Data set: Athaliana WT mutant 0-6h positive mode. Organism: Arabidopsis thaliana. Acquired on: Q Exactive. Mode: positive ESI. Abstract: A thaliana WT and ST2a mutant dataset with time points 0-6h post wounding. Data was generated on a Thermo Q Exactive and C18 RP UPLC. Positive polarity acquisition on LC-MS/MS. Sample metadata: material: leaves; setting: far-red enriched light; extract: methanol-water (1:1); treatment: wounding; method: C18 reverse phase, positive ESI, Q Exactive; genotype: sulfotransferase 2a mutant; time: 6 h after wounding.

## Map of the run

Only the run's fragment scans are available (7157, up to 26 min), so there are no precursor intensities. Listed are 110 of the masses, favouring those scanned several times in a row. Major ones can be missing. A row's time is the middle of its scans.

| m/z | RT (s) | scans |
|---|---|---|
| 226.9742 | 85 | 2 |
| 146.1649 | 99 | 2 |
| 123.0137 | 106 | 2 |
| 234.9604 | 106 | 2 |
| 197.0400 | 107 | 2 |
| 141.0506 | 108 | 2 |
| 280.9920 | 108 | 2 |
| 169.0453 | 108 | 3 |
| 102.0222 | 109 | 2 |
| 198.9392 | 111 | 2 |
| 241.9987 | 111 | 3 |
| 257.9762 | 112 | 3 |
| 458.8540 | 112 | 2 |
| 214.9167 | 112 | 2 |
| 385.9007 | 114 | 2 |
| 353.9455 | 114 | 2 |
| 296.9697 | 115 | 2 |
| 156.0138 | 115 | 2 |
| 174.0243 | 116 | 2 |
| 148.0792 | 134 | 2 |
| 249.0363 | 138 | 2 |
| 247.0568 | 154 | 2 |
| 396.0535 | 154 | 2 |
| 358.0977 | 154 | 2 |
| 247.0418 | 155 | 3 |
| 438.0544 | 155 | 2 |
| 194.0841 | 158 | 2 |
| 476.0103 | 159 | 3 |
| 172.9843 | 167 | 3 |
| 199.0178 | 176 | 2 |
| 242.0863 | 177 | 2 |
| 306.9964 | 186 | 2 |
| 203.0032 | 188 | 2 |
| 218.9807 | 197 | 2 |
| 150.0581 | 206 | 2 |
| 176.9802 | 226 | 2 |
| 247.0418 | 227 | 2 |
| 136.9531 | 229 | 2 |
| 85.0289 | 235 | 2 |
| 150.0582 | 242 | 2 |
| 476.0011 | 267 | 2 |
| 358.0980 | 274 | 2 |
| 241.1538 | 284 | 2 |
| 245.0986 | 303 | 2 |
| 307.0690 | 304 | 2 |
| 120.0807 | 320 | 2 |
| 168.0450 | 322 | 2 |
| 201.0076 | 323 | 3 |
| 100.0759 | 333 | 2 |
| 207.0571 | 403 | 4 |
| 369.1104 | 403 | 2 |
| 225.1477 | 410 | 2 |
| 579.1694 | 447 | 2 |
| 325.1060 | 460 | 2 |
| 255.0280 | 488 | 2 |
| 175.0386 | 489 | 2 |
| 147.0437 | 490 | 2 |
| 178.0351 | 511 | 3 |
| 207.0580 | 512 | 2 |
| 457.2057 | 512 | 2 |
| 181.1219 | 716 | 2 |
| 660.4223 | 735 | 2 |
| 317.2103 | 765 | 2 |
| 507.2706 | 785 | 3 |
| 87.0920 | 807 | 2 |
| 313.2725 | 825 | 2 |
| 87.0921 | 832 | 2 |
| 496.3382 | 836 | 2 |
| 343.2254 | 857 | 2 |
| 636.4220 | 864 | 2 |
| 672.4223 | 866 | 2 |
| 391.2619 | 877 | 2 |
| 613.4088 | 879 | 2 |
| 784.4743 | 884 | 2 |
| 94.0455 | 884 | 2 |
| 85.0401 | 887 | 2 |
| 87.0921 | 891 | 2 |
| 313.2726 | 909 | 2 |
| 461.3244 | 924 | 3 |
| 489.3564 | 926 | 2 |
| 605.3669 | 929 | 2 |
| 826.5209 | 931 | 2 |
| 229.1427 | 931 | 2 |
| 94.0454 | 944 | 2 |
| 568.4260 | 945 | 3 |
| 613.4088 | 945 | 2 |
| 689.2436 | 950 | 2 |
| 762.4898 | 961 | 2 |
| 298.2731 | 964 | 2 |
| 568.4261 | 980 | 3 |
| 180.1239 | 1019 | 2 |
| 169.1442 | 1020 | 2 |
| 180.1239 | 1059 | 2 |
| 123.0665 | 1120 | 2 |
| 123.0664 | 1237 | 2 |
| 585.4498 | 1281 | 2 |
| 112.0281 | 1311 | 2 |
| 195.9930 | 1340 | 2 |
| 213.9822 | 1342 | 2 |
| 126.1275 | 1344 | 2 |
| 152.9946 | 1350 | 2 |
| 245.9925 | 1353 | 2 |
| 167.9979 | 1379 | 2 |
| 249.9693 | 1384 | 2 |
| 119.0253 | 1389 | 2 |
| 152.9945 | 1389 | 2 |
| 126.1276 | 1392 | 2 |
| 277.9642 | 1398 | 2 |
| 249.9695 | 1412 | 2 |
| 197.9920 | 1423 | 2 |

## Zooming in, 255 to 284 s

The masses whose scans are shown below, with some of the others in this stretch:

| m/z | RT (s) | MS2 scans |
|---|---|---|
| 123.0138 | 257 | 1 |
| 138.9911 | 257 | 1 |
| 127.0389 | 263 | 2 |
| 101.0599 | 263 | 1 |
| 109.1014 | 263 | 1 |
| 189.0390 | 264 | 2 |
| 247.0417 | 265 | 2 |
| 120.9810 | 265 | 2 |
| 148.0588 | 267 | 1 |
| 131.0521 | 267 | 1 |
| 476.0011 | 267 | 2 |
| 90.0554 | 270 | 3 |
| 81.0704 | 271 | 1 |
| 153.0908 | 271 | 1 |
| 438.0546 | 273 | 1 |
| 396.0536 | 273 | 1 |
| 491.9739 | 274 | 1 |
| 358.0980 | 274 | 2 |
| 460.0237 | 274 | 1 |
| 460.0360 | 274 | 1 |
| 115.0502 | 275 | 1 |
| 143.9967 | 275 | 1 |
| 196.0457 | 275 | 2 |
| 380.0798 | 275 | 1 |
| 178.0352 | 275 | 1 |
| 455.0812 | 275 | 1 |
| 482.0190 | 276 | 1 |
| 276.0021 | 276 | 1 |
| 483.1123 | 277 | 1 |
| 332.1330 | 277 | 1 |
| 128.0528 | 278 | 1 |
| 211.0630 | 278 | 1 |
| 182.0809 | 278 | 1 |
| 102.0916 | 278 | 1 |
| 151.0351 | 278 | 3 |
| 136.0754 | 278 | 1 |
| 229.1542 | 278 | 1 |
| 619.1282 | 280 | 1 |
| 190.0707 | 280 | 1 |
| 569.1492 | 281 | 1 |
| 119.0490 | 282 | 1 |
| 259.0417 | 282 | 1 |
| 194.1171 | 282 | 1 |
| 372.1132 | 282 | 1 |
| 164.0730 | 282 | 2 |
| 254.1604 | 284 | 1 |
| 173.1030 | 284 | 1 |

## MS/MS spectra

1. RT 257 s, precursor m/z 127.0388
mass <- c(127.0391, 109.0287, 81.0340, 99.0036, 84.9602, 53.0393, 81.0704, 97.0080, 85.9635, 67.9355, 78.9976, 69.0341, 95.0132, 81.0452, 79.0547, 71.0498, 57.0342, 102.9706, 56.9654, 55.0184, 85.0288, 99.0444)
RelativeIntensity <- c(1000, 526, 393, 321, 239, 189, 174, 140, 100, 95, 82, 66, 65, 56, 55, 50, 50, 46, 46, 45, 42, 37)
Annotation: The ion is C6H7O3+.

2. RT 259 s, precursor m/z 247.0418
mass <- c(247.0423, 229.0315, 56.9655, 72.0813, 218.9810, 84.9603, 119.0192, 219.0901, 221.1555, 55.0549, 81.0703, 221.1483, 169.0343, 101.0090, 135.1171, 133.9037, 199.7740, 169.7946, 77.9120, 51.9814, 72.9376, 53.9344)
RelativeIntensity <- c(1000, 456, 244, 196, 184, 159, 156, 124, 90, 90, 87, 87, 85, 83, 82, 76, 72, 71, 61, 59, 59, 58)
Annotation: Ion formula probably C7H12NaO8+.

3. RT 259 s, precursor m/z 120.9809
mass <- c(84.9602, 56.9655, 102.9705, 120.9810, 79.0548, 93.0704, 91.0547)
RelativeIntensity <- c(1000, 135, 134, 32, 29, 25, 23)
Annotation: Likely inorganic or metal-containing ion.

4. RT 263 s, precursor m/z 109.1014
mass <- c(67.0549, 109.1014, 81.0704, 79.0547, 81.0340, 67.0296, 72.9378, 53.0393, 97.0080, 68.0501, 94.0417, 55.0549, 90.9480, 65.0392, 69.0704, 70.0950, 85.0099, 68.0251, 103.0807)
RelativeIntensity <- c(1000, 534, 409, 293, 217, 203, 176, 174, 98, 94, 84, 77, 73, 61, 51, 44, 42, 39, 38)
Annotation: The ion is C8H13+.
Peaks: 53.0393 C4H5+ (C4H8 lost); 55.0549 C4H7+ (C4H6 lost); 65.0392 C5H5+ (C3H8 lost); 67.0549 C5H7+ (C3H6 lost); 69.0704 C5H9+ (C3H4 lost); 79.0547 C6H7+ (C2H6 lost); 81.0704 C6H9+ (C2H4 lost); 109.1014 C8H13+ precursor

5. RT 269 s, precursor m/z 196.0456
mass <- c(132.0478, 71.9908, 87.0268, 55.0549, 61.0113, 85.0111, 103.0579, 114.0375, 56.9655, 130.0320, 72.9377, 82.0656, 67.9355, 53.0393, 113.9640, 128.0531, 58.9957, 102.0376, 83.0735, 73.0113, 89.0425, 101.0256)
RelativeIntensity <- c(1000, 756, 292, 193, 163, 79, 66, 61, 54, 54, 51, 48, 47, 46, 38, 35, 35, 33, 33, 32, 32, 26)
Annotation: Ion C6H14NO2S2+, likely [M+H]+ of C6H13NO2S2; structure open.
Peaks: 53.0393 C4H5+; 55.0549 C4H7+ (C2H7NO2S2 lost); 61.0113 C2H5S+ (C4H9NO2S lost); 71.9908 C2H2NS+; 82.0656 C5H8N+; 85.0111 C4H5S+; 87.0268 C4H7S+ (C2H7NO2S lost); 103.0579 C5H11S+ (CH3NO2S lost); 114.0375 C5H8NS+; 130.0320 C5H8NOS+; 132.0478 C5H10NOS+ (CH4OS lost)

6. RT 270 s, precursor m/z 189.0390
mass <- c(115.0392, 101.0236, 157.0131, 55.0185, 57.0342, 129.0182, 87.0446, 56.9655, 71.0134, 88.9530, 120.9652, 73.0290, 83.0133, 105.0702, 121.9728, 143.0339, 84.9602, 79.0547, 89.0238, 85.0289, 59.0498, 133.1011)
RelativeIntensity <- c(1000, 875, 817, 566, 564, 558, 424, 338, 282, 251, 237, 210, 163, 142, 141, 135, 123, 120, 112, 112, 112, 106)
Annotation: The ion is C7H9O6+.
Peaks: 55.0185 C3H3O+ (C4H6O5 lost); 57.0342 C3H5O+ (C4H4O5 lost); 59.0498 C3H7O+ (C4H2O5 lost); 71.0134 C3H3O2+ (C4H6O4 lost); 73.0290 C3H5O2+ (C4H4O4 lost); 83.0133 C4H3O2+ (C3H6O4 lost); 85.0289 C4H5O2+ (C3H4O4 lost); 87.0446 C4H7O2+ (C3H2O4 lost); 89.0238 C3H5O3+ (C4H4O3 lost); 101.0236 C4H5O3+ (C3H4O3 lost); 115.0392 C5H7O3+ (C2H2O3 lost); 129.0182 C5H5O4+ (C2H4O2 lost); 143.0339 C6H7O4+ (CH2O2 lost); 157.0131 C6H5O5+ (CH4O lost)

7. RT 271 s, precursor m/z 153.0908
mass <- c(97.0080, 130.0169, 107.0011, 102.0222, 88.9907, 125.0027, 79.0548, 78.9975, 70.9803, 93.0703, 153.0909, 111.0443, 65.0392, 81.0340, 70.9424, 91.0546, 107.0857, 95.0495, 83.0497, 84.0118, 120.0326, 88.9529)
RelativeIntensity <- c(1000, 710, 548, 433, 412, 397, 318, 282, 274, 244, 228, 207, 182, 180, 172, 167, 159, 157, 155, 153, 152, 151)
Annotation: Ion formula probably C9H13O2+. This spectrum alone may not be enough to confirm it. Some main peaks are unassigned, so the spectrum may be mixed.

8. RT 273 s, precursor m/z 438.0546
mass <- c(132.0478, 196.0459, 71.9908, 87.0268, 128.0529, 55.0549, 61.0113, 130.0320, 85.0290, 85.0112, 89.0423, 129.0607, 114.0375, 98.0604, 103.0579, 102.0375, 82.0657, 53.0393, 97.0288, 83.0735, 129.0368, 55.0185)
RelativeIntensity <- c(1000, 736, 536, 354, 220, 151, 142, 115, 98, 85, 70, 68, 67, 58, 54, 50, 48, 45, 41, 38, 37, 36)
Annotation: Neutral formula C12H23NO10S3 ([M+H]+); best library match Glucoraphanin, SMILES CS(=O)CCCCC(=NOS(=O)(=O)O)SC1OC(CO)C(O)C(O)C1O. (Organooxygen compounds).
Peaks: 53.0393 C4H5+; 55.0185 C3H3O+; 55.0549 C4H7+; 61.0113 C2H5S+; 71.9908 C2H2NS+; 82.0657 C5H8N+; 85.0112 C4H5S+; 85.0290 C4H5O2+; 87.0268 C4H7S+; 89.0423 C4H9S+; 97.0288 C5H5O2+; 98.0604 C5H8NO+; 102.0375 C4H8NS+; 103.0579 C5H11S+; 114.0375 C5H8NS+; 128.0529 C6H10NS+; 129.0368 C6H9OS+; 130.0320 C5H8NOS+; 132.0478 C5H10NOS+

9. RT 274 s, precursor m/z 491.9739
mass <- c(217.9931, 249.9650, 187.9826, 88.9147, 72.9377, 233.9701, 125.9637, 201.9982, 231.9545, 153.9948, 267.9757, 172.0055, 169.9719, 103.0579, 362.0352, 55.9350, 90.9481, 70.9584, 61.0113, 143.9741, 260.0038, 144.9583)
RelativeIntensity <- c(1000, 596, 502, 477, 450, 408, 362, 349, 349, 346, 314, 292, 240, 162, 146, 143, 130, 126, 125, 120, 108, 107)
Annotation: Likely inorganic or metal-containing ion.

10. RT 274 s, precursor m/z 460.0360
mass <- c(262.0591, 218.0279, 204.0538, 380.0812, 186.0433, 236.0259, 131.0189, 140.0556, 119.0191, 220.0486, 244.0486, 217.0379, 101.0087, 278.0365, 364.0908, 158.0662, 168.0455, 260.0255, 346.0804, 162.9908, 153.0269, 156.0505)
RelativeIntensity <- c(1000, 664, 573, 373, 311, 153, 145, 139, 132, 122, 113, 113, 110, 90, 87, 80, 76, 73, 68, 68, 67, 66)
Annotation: Elutes with scan 8, and together they fit one molecule, C12H23NO10S3, as [M+H]+ there and [M+Na]+ here. Likely Glucoraphanin, C[S+]([O-])CCCCC(=NOS(=O)(=O)O)SC1OC(CO)C(O)C(O)C1O or a close isomer (C12H23NO10S3, [M+Na]+).
Peaks: 140.0556 C3H10NO5+; 156.0505 C3H10NO6+; 186.0433 C4H12NO5S+; 217.0379 C5H13O7S+; 244.0486 C6H14NO7S+; 260.0255 C6H14NO6S2+; 262.0591 C6H16NO8S+ (C6H7NaO2S2 lost); 278.0365 C6H16NO7S2+ (C6H7NaO3S lost); 346.0804 C10H20NO10S+ (C2H3NaS2 lost); 380.0812 C12H23NNaO7S2+ (SO3 lost)
Possible structures for C12H23NO10S3 [M+Na]+ (probability): Glucoraphanin, C[S+]([O-])CCCCC(=NOS(=O)(=O)O)SC1OC(CO)C(O)C(O)C1O (39%); none of these (61%)

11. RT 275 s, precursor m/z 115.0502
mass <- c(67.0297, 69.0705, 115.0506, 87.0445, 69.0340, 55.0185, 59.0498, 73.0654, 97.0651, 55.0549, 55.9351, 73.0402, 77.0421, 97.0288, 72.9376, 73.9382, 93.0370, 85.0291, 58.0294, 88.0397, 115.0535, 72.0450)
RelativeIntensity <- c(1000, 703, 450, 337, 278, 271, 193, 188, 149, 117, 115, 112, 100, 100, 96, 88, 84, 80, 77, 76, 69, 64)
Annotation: Ion formula probably C4H7N2O2+.

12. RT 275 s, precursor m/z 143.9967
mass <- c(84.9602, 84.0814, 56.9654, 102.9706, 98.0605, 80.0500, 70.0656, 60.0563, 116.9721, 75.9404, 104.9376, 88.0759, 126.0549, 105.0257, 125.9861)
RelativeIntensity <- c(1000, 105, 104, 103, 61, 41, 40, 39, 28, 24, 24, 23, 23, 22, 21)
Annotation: Likely inorganic or metal-containing ion. This scan alone may not settle the call.

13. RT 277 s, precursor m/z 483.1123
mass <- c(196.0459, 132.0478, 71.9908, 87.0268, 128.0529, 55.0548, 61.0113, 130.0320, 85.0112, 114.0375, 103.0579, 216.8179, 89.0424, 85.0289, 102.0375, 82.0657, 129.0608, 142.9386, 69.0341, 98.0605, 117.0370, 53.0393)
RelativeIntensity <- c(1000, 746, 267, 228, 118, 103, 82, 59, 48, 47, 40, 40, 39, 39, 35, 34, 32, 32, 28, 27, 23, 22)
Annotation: [M+NH4]+ of C14H27NO10S3; a weak lead is (Methylsulfinyl)hexyl glucosinolate, C[S+]([O-])CCCCCCC(=NOS(=O)(=O)O)SC1OC(CO)C(O)C(O)C1O or something close to it. Likely class: Organooxygen compounds.
Peaks: 55.0548 C4H7+; 61.0113 C2H5S+; 71.9908 C2H2NS+; 85.0112 C4H5S+; 87.0268 C4H7S+; 103.0579 C5H11S+; 114.0375 C5H8NS+; 128.0529 C6H10NS+; 130.0320 C5H8NOS+; 132.0478 C5H10NOS+
Possible structures for C14H27NO10S3 [M+NH4]+ (probability): (Methylsulfinyl)hexyl glucosinolate, C[S+]([O-])CCCCCCC(=NOS(=O)(=O)O)SC1OC(CO)C(O)C(O)C1O (21%); none of these (79%)

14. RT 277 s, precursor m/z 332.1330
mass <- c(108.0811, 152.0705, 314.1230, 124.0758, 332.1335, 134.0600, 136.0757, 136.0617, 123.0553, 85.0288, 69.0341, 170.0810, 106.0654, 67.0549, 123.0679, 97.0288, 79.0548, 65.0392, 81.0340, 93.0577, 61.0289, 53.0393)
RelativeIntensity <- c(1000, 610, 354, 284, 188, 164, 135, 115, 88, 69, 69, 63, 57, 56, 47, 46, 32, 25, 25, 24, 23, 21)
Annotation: [M+H]+ of C14H21NO8; a weak lead is Pyridoxine + O-Hex, Cc1ncc(COC2OC(CO)C(O)C(O)C2O)c(CO)c1O or something close to it. Likely class: Pyridines and derivatives.
Peaks: 67.0549 C5H7+; 69.0341 C4H5O+; 85.0288 C4H5O2+; 97.0288 C5H5O2+; 106.0654 C7H8N+; 108.0811 C7H10N+; 124.0758 C7H10NO+; 134.0600 C8H8NO+ (C6H14O7 lost); 136.0617 C4H10NO4+ (C10H12O4 lost); 136.0757 C8H10NO+ (C6H12O7 lost); 152.0705 C8H10NO2+ (C6H12O6 lost); 170.0810 C8H12NO3+ (C6H10O5 lost); 314.1230 C14H20NO7+ (H2O lost); 332.1335 C14H22NO8+ precursor
Possible structures for C14H21NO8 [M+H]+ (probability): Pyridoxine + O-Hex, Cc1ncc(COC2OC(CO)C(O)C(O)C2O)c(CO)c1O (17%); Cc1ncc(COCC2OC(O)C(O)C(O)C2O)c(CO)c1O (6%); Cc1ncc(COC2(CO)OC(CO)C(O)C2O)c(CO)c1O (4%); none of these (73%)

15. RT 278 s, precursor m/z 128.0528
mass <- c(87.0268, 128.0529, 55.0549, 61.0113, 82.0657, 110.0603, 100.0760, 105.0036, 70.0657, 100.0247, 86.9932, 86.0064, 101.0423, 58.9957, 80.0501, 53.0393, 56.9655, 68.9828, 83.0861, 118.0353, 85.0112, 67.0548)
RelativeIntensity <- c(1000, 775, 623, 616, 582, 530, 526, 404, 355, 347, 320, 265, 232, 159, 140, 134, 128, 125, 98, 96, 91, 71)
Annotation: Ion formula probably C6H10NS+.
Peaks: 53.0393 C4H5+ (C2H5NS lost); 55.0549 C4H7+ (C2H3NS lost); 58.9957 C2H3S+ (C4H7N lost); 61.0113 C2H5S+ (C4H5N lost); 67.0548 C5H7+ (CH3NS lost); 70.0657 C4H8N+ (C2H2S lost); 80.0501 C5H6N+ (CH4S lost); 82.0657 C5H8N+ (CH2S lost); 85.0112 C4H5S+ (C2H5N lost); 86.0064 C3H4NS+ (C3H6 lost); 87.0268 C4H7S+ (C2H3N lost); 101.0423 C5H9S+ (HCN lost); 128.0529 C6H10NS+ precursor

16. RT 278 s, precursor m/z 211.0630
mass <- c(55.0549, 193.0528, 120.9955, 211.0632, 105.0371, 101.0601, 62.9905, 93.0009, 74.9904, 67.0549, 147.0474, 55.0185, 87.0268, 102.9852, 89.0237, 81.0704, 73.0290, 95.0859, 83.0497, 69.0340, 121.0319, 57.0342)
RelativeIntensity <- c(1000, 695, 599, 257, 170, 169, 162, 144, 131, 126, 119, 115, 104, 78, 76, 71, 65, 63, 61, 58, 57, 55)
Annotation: Ion C7H15O5S+, likely [M+H]+ of C7H14O5S; structure open.
Peaks: 55.0185 C3H3O+; 55.0549 C4H7+ (C3H8O5S lost); 57.0342 C3H5O+ (C4H10O4S lost); 62.9905 CH3OS+ (C6H12O4 lost); 67.0549 C5H7+; 69.0340 C4H5O+; 73.0290 C3H5O2+ (C4H10O3S lost); 74.9904 C2H3OS+ (C5H12O4 lost); 81.0704 C6H9+; 83.0497 C5H7O+; 87.0268 C4H7S+ (C3H8O5 lost); 89.0237 C3H5O3+ (C4H10O2S lost); 93.0009 C2H5O2S+ (C5H10O3 lost); 95.0859 C7H11+; 101.0601 C5H9O2+ (C2H6O3S lost); 102.9852 C3H3O2S+; 105.0371 C4H9OS+ (C3H6O4 lost); 120.9955 C3H5O3S+ (C4H10O2 lost); 121.0319 C4H9O2S+ (C3H6O3 lost); 147.0474 C6H11O2S+ (CH2O2 + H2O lost); 193.0528 C7H13O4S+ (H2O lost); 211.0632 C7H15O5S+ precursor

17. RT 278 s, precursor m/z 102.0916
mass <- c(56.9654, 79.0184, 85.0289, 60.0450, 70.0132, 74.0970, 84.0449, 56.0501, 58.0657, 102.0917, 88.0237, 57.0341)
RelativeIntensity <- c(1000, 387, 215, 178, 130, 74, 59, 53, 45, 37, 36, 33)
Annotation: Ion formula probably C5H12NO+. This ion alone may not settle the call. Some main peaks are unassigned, so the spectrum may be mixed.

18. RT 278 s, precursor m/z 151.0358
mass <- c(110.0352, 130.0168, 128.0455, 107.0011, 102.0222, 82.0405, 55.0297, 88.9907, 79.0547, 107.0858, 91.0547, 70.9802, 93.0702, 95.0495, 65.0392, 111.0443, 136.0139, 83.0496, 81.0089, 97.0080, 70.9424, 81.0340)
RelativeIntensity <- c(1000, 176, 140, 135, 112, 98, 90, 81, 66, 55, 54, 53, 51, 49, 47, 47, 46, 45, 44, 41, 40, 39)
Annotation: Fragments with one fitting formula: 82.0405 C3H4N3+, 79.0547 C6H7+. Formula: undetermined. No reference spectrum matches.

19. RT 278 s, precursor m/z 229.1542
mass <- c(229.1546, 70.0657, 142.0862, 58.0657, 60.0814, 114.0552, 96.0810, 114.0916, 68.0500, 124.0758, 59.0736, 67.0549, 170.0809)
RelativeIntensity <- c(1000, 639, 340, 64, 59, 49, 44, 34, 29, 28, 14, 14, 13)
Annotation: [M]+ of C11H21N2O3; best candidate, uncertain: Tmap, CC(C(=O)N1CCCC1C(=O)[O-])[N+](C)(C)C. Likely class: Carboxylic acids and derivatives.
Peaks: 58.0657 C3H8N+ (C8H13NO3 lost); 60.0814 C3H10N+ (C8H11NO3 lost); 68.0500 C4H6N+ (C7H15NO3 lost); 70.0657 C4H8N+ (C7H13NO3 lost); 96.0810 C6H10N+ (C5H11NO3 lost); 114.0552 C5H8NO2+ (C6H13NO lost); 114.0916 C6H12NO+ (C5H9NO2 lost); 124.0758 C7H10NO+ (C4H11NO2 lost); 142.0862 C7H12NO2+ (C4H9NO lost); 229.1546 C11H21N2O3+ precursor
Possible structures for C11H20N2O3 [M]+ (probability): Tmap, CC(C(=O)N1CCCC1C(=O)[O-])[N+](C)(C)C (69%); none of these (31%)

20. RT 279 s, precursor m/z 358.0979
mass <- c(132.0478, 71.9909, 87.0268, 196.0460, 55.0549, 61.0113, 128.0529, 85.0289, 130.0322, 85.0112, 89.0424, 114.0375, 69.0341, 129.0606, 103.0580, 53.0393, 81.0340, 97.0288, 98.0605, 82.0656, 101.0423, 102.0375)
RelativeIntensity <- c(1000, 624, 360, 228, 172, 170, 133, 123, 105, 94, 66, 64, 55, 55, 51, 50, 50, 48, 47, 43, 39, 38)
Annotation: [M+H]+ of C12H23NO7S2; a weak lead is CS(=O)CCCCC(=NO)SC1OC(CO)C(O)C(O)C1O or something close to it. Likely class: Organooxygen compounds.
Peaks: 53.0393 C4H5+; 55.0549 C4H7+; 61.0113 C2H5S+; 69.0341 C4H5O+; 71.9909 C2H2NS+; 81.0340 C5H5O+; 82.0656 C5H8N+; 85.0112 C4H5S+; 85.0289 C4H5O2+; 87.0268 C4H7S+; 89.0424 C4H9S+; 97.0288 C5H5O2+; 98.0605 C5H8NO+; 103.0580 C5H11S+; 114.0375 C5H8NS+; 128.0529 C6H10NS+; 130.0322 C5H8NOS+; 132.0478 C5H10NOS+
Possible structures for C12H23NO7S2 [M+H]+ (probability): CS(=O)CCCCC(=NO)SC1OC(CO)C(O)C(O)C1O (41%); none of these (59%)

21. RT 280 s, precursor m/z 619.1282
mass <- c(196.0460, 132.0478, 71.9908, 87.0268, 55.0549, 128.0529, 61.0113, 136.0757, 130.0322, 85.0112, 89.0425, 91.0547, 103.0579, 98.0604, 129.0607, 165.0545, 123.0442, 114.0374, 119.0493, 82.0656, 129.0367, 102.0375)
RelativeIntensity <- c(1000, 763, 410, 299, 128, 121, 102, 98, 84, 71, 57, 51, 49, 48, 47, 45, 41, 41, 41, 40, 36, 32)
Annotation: Fragments with one fitting formula: 136.0757 C8H10NO+, 91.0547 C7H7+, 55.0549 C4H7+. Formula: undetermined. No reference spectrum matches.

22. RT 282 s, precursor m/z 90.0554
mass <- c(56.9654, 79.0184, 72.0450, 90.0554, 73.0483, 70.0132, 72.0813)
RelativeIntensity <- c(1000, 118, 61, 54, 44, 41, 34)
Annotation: Ion formula probably C3H8NO2+. Some main peaks are unassigned, so the spectrum may be mixed.

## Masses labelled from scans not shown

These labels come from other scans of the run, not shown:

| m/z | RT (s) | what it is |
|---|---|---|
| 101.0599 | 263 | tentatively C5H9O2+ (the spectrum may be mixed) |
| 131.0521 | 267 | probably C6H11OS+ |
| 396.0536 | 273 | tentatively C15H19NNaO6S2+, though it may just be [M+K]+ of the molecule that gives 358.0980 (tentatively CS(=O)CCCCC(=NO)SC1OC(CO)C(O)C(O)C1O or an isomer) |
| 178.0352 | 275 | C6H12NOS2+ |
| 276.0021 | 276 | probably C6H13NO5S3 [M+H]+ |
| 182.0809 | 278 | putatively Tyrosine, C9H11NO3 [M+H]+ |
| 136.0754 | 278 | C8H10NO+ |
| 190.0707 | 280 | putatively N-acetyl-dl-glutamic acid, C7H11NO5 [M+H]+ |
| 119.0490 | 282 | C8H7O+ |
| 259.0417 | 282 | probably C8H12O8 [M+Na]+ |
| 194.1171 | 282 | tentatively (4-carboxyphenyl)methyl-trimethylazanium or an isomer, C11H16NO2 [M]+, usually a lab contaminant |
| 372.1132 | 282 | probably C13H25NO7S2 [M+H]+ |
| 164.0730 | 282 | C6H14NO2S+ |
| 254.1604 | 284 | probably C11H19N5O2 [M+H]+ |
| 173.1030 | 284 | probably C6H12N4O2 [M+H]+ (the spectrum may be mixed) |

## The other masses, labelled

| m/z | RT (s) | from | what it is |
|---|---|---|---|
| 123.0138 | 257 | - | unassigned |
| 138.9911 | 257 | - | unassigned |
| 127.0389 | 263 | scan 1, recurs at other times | probably C6H7O3+ (perhaps background, or a peak's tail) |
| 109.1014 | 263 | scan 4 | C8H13+ |
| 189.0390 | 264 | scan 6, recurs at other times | C7H9O6+ (perhaps background, or a peak's tail) |
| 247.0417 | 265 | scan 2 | tentatively C7H12NaO8+ |
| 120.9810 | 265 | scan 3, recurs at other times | probably an inorganic or metal-containing ion (perhaps background, or a peak's tail) |
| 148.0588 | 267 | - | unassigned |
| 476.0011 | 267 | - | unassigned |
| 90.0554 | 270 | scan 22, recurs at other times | tentatively C3H8NO2+ (the spectrum may be mixed) (perhaps background, or a peak's tail) |
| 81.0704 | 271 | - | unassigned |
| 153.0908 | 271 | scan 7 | tentatively C9H13O2+ (the spectrum may be mixed) |
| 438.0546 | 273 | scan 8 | putatively Glucoraphanin, C12H23NO10S3 [M+H]+ |
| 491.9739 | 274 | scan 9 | probably an inorganic or metal-containing ion |
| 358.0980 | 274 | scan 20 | tentatively CS(=O)CCCCC(=NO)SC1OC(CO)C(O)C(O)C1O or an isomer, C12H23NO7S2 [M+H]+ |
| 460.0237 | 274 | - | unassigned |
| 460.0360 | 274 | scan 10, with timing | probably [M+Na]+ of the molecule that gives 438.0546 (putatively Glucoraphanin) |
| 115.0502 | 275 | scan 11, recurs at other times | tentatively C4H7N2O2+ (perhaps background, or a peak's tail) |
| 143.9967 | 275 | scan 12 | probably an inorganic or metal-containing ion |
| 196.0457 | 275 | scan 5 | probably C6H13NO2S2 [M+H]+ |
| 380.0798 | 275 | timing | probably [M+Na]+ of the molecule that gives 358.0980 (tentatively CS(=O)CCCCC(=NO)SC1OC(CO)C(O)C(O)C1O or an isomer) |
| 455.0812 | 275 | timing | probably [M+NH4]+ of the molecule that gives 438.0546 (putatively Glucoraphanin) |
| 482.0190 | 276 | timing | probably [M+2Na-H]+ of the molecule that gives 438.0546 (putatively Glucoraphanin) |
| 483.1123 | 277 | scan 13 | tentatively (Methylsulfinyl)hexyl glucosinolate or an isomer, C14H27NO10S3 [M+NH4]+ |
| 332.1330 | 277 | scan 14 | tentatively Pyridoxine + O-Hex or an isomer, C14H21NO8 [M+H]+ |
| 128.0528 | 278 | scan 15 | tentatively C6H10NS+ |
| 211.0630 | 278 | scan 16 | probably C7H14O5S [M+H]+ |
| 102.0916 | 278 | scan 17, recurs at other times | tentatively C5H12NO+ (the spectrum may be mixed) (perhaps background, or a peak's tail) |
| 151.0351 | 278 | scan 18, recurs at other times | unassigned (perhaps background, or a peak's tail) |
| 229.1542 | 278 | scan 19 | tentatively Tmap, C11H21N2O3 [M]+ |
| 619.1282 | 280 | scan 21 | unassigned |
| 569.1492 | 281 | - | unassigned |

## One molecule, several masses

- At 273 s, 4 masses probably come from one molecule, putatively Glucoraphanin (C12H23NO10S3): 438.0546 [M+H]+, 460.0360 [M+Na]+, 455.0812 [M+NH4]+ and 482.0190 [M+2Na-H]+.
- At 274 s, 2 masses probably come from one molecule, tentatively CS(=O)CCCCC(=NO)SC1OC(CO)C(O)C(O)C1O or an isomer (C12H23NO7S2): 358.0980 [M+H]+ and 380.0798 [M+Na]+.